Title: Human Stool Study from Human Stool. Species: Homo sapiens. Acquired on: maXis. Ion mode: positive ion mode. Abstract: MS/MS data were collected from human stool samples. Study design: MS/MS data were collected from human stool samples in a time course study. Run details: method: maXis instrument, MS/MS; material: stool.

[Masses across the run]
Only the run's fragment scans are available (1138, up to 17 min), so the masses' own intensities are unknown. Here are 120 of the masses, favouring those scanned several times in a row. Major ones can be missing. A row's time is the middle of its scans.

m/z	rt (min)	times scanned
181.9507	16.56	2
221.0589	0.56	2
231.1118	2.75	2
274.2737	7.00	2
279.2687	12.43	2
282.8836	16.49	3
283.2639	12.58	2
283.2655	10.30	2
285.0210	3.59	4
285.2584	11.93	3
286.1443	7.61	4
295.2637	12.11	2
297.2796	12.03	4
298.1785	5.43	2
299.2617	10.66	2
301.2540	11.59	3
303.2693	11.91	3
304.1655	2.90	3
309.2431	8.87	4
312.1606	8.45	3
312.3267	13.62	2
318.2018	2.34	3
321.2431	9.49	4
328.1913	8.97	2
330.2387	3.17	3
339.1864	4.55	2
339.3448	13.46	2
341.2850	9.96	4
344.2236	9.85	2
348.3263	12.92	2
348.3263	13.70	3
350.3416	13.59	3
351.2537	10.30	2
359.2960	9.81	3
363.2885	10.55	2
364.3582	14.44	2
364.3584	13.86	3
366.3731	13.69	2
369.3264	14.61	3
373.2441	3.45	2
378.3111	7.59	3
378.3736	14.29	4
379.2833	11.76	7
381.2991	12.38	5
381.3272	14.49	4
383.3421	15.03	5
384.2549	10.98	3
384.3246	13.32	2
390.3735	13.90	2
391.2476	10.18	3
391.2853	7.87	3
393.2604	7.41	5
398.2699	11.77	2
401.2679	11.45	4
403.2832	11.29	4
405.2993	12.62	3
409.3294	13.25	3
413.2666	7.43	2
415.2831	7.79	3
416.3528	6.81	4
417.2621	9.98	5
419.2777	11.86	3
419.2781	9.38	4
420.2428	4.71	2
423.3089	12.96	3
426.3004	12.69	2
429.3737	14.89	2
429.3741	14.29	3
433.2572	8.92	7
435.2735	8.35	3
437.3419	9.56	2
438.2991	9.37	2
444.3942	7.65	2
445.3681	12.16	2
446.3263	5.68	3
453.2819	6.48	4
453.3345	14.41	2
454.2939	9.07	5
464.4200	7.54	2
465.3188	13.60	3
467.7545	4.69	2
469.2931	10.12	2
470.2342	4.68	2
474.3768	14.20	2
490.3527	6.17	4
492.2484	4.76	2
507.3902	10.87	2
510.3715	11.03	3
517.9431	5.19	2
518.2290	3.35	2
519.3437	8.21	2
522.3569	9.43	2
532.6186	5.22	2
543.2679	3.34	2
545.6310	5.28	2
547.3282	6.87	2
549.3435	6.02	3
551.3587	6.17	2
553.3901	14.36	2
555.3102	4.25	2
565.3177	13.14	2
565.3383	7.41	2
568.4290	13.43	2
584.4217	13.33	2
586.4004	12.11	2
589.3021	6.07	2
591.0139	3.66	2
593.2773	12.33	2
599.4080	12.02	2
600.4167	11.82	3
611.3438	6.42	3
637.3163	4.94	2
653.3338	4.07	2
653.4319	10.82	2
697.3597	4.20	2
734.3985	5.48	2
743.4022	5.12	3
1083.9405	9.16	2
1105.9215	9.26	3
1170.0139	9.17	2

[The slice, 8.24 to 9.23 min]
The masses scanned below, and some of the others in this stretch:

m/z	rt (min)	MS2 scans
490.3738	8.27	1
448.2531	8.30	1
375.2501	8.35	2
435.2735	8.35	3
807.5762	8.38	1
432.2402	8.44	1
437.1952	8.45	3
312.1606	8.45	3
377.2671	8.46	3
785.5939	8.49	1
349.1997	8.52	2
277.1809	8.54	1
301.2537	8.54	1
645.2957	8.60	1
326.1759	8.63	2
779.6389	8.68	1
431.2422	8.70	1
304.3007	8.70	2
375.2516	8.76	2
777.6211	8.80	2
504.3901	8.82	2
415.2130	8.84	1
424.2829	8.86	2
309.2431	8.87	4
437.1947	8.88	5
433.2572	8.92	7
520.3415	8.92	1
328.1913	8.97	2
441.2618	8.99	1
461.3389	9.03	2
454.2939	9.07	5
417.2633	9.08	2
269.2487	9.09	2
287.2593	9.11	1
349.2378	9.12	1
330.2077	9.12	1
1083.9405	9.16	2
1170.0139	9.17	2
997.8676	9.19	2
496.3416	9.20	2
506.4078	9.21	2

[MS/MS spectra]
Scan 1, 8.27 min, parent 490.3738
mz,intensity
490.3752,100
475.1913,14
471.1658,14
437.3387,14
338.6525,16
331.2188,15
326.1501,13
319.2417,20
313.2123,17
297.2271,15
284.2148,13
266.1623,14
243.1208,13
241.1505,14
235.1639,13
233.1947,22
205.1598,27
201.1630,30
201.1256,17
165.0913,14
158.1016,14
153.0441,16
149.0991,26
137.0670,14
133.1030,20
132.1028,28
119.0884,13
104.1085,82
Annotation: Small ions: 132.1028 C6H14NO2+, 104.1085 C5H14NO+. Formula: undetermined. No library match.

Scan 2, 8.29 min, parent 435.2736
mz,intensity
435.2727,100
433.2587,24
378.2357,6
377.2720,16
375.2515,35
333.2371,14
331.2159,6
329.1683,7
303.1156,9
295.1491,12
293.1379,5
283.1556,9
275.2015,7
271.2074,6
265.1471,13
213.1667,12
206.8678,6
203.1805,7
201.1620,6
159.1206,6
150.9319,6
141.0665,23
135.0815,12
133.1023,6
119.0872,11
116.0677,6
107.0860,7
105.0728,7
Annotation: Tentative composition C23H40NaO6+. A better scan would help confirm this.

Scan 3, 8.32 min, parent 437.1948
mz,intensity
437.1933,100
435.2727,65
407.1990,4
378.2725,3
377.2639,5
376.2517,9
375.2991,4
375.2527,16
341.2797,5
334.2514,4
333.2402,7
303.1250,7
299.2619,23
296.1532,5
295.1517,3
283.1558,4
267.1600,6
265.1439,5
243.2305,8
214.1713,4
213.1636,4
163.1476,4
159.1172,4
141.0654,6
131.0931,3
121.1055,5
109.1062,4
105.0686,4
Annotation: Tentative composition C24H30NaO6+. This ion alone may not settle the call.

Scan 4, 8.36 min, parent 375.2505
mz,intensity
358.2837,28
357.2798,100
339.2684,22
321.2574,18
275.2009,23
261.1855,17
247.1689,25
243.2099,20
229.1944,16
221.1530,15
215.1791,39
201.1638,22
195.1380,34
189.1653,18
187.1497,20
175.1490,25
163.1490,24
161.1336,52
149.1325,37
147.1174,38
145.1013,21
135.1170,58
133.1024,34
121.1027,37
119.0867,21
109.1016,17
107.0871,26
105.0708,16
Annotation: Tentative composition C23H35O4+.
Fragment ions:
105.0708 = C8H9+
107.0871 = C8H11+
109.1016 = C8H13+
119.0867 = C9H11+
121.1027 = C9H13+
133.1024 = C10H13+
135.1170 = C10H15+
145.1013 = C11H13+
147.1174 = C11H15+
149.1325 = C11H17+
161.1336 = C12H17+
163.1490 = C12H19+
175.1490 = C13H19+
187.1497 = C14H19+
189.1653 = C14H21+
195.1380 = C12H19O2+
201.1638 = C15H21+
215.1791 = C16H23+
247.1689 = C16H23O2+
261.1855 = C17H25O2+
275.2009 = C18H27O2+

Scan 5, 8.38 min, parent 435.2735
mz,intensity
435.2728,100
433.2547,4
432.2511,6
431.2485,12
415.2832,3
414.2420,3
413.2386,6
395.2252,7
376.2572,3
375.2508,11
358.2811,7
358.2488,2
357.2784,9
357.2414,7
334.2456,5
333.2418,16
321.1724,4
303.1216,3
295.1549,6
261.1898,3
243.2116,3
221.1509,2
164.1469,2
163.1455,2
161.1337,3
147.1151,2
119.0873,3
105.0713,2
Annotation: Tentative composition C23H40NaO6+. A better scan would help confirm this.

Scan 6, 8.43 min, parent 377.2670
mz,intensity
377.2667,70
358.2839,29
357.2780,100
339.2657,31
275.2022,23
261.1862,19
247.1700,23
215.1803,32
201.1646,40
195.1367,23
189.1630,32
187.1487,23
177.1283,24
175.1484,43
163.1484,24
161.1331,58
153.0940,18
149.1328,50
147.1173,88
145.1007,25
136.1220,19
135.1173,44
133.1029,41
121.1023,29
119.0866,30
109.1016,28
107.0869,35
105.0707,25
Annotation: Small ions: 163.1484 C12H19+, 161.1331 C12H17+, 149.1328 C11H17+, 147.1173 C11H15+, 135.1173 C10H15+, 121.1023 C9H13+, 119.0866 C9H11+, 109.1016 C8H13+, 107.0869 C8H11+, 105.0707 C8H9+. Formula: undetermined. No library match.

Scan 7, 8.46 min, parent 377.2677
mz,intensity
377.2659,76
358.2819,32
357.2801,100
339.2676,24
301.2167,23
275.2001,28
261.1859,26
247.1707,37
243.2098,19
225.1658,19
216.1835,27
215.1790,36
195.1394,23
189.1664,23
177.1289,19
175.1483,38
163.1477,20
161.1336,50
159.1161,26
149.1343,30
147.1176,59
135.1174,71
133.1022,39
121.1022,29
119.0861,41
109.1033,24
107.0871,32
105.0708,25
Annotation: Small ions: 161.1336 C12H17+, 147.1176 C11H15+, 135.1174 C10H15+, 133.1022 C10H13+, 121.1022 C9H13+, 119.0861 C9H11+, 107.0871 C8H11+, 105.0708 C8H9+. Formula: undetermined. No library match.

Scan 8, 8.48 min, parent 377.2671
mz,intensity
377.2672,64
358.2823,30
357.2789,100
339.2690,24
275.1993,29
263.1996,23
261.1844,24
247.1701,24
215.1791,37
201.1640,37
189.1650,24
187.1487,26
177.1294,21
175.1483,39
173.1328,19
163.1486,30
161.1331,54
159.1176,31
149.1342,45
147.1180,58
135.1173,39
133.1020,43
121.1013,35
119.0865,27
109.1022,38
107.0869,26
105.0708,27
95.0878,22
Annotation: Small ions: 173.1328 C13H17+, 163.1486 C12H19+, 161.1331 C12H17+, 159.1176 C12H15+, 149.1342 C11H17+, 147.1180 C11H15+, 135.1173 C10H15+, 133.1020 C10H13+, 121.1013 C9H13+, 119.0865 C9H11+, 109.1022 C8H13+, 107.0869 C8H11+, 105.0708 C8H9+. Formula: undetermined. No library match.

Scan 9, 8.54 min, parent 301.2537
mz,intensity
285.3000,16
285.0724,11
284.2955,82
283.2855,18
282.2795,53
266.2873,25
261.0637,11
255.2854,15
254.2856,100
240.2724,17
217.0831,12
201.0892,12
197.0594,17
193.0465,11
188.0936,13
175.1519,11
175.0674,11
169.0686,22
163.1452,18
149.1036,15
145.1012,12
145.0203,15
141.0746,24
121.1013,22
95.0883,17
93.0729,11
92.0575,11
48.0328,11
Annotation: Small ions: 145.1012 C11H13+, 121.1013 C9H13+. Formula: undetermined. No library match.

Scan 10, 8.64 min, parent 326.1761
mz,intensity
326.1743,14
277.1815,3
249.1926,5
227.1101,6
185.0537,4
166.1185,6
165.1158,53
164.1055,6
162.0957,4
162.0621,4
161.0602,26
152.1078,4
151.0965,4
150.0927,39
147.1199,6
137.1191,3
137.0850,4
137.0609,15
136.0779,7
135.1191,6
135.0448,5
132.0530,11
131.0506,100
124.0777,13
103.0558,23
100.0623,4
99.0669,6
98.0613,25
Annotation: Tentatively O=C(C=CC=CCCC=Cc1ccc2c(c1)OCO2)N1CCCC1 (C20H23NO3, [M+H]+).
Fragment ions:
98.0613 = C5H8NO+
131.0506 = C9H7O+
135.0448 = C8H7O2+
137.0609 = C8H9O2+
150.0927 = C9H12NO+
152.1078 = C9H14NO+
161.0602 = C10H9O2+
165.1158 = C10H15NO+•
326.1743 = C20H24NO3+ precursor
Structure candidates for C20H23NO3 [M+H]+, most likely first:
O=C(C=CC=CCCC=Cc1ccc2c(c1)OCO2)N1CCCC1 (61%)
something else (39%)

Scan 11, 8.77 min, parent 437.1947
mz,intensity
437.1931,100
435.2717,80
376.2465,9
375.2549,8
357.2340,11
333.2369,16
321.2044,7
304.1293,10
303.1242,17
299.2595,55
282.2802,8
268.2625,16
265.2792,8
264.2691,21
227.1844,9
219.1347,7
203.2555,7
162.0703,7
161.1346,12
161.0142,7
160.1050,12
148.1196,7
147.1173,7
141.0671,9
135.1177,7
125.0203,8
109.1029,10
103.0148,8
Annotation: Tentative composition C24H30NaO6+. Much of the strong signal is not assigned to this ion.

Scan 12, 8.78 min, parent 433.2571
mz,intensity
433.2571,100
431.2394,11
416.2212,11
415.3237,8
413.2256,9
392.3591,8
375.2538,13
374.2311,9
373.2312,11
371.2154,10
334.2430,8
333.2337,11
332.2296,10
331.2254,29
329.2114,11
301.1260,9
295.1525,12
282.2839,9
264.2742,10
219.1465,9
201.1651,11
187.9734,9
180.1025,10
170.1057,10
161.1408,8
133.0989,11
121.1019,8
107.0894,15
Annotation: Tentative composition C23H38NaO6+.

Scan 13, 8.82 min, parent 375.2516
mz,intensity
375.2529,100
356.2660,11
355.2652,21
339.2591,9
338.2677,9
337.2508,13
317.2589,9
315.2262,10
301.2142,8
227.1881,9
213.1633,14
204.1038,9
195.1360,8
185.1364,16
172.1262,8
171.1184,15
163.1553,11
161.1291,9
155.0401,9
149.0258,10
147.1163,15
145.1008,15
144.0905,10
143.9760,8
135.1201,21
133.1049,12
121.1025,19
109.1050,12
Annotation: Tentative composition C21H36NaO4+.

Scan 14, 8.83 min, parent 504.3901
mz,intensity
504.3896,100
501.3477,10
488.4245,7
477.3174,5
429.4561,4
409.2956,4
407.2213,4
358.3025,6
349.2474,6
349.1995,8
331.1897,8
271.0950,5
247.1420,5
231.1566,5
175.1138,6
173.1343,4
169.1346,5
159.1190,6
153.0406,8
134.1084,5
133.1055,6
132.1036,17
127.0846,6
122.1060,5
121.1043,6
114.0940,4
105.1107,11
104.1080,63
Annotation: Tentative composition C27H54NO7+.
Fragment ions:
104.1080 = C5H14NO+
132.1036 = C6H14NO2+
153.0406 = C4H9O6+
173.1343 = C13H17+
409.2956 = C24H41O5+
504.3896 = C27H54NO7+ precursor

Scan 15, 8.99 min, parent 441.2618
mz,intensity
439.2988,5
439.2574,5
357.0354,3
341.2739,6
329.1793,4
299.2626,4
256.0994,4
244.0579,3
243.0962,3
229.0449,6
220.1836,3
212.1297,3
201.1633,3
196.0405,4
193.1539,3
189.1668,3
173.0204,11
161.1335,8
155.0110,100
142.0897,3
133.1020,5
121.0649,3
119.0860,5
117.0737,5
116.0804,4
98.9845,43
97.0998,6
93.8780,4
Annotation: Tentative composition C20H42O8P+.
Fragment ions:
98.9845 = H4O4P+
119.0860 = C9H11+
133.1020 = C10H13+
155.0110 = C3H8O5P+
161.1335 = C12H17+
Structure candidates for C20H41O8P [M+H]+, most likely first:
CCCCCCCCCCCCCC(=O)OCC(O)COP(=O)(O)OCC(C)O (21%)
CCCCCCCCCCCCCCCC(=O)OC(COCO)COP(=O)(O)O (9%)
[(2R)-2-hydroperoxy-3-phosphonooxypropyl] heptadecanoate, CCCCCCCCCCCCCCCCC(=O)OCC(COP(=O)(O)O)OO (5%)
something else (65%)

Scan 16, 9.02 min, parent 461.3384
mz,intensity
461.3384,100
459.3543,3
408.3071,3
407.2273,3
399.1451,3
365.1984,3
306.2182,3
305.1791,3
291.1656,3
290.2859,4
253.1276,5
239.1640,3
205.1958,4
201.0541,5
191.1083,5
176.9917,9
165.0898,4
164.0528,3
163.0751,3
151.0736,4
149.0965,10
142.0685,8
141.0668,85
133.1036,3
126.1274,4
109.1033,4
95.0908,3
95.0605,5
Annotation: Small ions: 126.1274 C8H16N+, 95.0605 C5H7N2+. Formula: undetermined. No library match.

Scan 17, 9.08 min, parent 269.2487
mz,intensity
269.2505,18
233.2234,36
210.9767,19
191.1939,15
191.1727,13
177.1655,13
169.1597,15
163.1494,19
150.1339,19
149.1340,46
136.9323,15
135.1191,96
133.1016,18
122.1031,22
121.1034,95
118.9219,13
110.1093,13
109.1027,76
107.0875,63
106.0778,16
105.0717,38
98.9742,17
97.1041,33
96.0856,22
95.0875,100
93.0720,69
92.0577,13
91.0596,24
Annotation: Tentative composition C17H33O2+. This ion alone may not settle the call. Much of the strong signal is not assigned to this ion.

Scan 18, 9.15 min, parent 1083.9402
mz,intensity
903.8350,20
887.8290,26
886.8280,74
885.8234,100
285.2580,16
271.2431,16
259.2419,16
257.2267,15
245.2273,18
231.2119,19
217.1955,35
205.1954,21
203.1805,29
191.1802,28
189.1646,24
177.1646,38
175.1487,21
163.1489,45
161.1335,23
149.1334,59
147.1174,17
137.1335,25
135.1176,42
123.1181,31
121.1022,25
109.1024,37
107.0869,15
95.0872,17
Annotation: Small ions: 163.1489 C12H19+, 161.1335 C12H17+, 149.1334 C11H17+, 147.1174 C11H15+, 137.1335 C10H17+, 135.1176 C10H15+, 123.1181 C9H15+, 121.1022 C9H13+, 109.1024 C8H13+, 107.0869 C8H11+. Formula: undetermined. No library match.

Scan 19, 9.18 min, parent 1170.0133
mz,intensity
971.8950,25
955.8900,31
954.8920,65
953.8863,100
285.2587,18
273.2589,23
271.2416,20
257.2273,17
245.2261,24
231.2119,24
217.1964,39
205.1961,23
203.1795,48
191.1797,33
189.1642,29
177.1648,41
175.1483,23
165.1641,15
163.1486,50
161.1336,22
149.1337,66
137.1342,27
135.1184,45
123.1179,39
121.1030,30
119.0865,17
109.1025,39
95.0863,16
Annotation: Small ions: 165.1641 C12H21+, 163.1486 C12H19+, 161.1336 C12H17+, 149.1337 C11H17+, 135.1184 C10H15+, 123.1179 C9H15+, 119.0865 C9H11+, 109.1025 C8H13+, 95.0863 C7H11+. Formula: undetermined. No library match.

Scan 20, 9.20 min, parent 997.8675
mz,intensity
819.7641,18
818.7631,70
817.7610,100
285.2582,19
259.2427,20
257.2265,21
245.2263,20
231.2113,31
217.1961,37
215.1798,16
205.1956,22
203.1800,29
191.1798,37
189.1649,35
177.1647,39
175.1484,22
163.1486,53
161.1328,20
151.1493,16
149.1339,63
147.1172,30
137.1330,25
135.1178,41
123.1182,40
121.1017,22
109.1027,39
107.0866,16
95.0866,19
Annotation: Small ions: 163.1486 C12H19+, 161.1328 C12H17+, 151.1493 C11H19+, 149.1339 C11H17+, 147.1172 C11H15+, 137.1330 C10H17+, 135.1178 C10H15+, 123.1182 C9H15+, 121.1017 C9H13+, 109.1027 C8H13+, 107.0866 C8H11+, 95.0866 C7H11+. Formula: undetermined. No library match.

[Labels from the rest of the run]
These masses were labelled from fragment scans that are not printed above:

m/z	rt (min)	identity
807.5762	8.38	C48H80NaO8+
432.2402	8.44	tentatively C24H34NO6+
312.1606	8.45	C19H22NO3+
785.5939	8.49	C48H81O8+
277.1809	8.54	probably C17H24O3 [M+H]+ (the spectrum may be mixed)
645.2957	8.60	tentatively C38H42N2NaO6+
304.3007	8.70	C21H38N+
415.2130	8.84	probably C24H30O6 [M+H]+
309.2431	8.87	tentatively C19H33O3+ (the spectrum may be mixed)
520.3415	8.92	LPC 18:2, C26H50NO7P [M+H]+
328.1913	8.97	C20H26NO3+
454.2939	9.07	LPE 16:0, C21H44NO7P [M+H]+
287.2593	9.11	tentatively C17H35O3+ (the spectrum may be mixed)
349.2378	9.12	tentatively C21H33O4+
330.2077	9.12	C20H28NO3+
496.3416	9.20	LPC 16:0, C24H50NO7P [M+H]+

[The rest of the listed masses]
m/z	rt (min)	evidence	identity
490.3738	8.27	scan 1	unknown
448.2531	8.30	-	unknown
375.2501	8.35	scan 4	tentatively C23H35O4+
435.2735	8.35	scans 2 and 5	tentatively C23H40NaO6+
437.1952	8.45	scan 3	tentatively C24H30NaO6+
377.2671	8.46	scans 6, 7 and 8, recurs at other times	unknown (perhaps background, or a peak's tail)
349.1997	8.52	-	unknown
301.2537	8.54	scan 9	unknown
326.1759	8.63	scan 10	tentatively O=C(C=CC=CCCC=Cc1ccc2c(c1)OCO2)N1CCCC1, C20H23NO3 [M+H]+
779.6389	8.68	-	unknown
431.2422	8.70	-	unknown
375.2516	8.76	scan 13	tentatively C21H36NaO4+
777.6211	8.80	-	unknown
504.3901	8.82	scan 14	tentatively C27H54NO7+
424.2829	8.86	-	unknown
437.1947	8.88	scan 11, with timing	probably [M+Na]+ of the molecule that gives 415.2130 (C24H30O6)
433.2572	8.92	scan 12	tentatively C23H38NaO6+
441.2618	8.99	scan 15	tentatively C20H42O8P+
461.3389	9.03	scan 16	unknown
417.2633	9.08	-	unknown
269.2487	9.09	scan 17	tentatively C17H33O2+ (the spectrum may be mixed)
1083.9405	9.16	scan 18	unknown
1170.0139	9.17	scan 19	unknown
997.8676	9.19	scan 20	unknown
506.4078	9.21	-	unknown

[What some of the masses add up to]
- At 8.84 min, 2 masses probably come from one molecule, C24H30O6: 415.2130 [M+H]+ and 437.1947 [M+Na]+.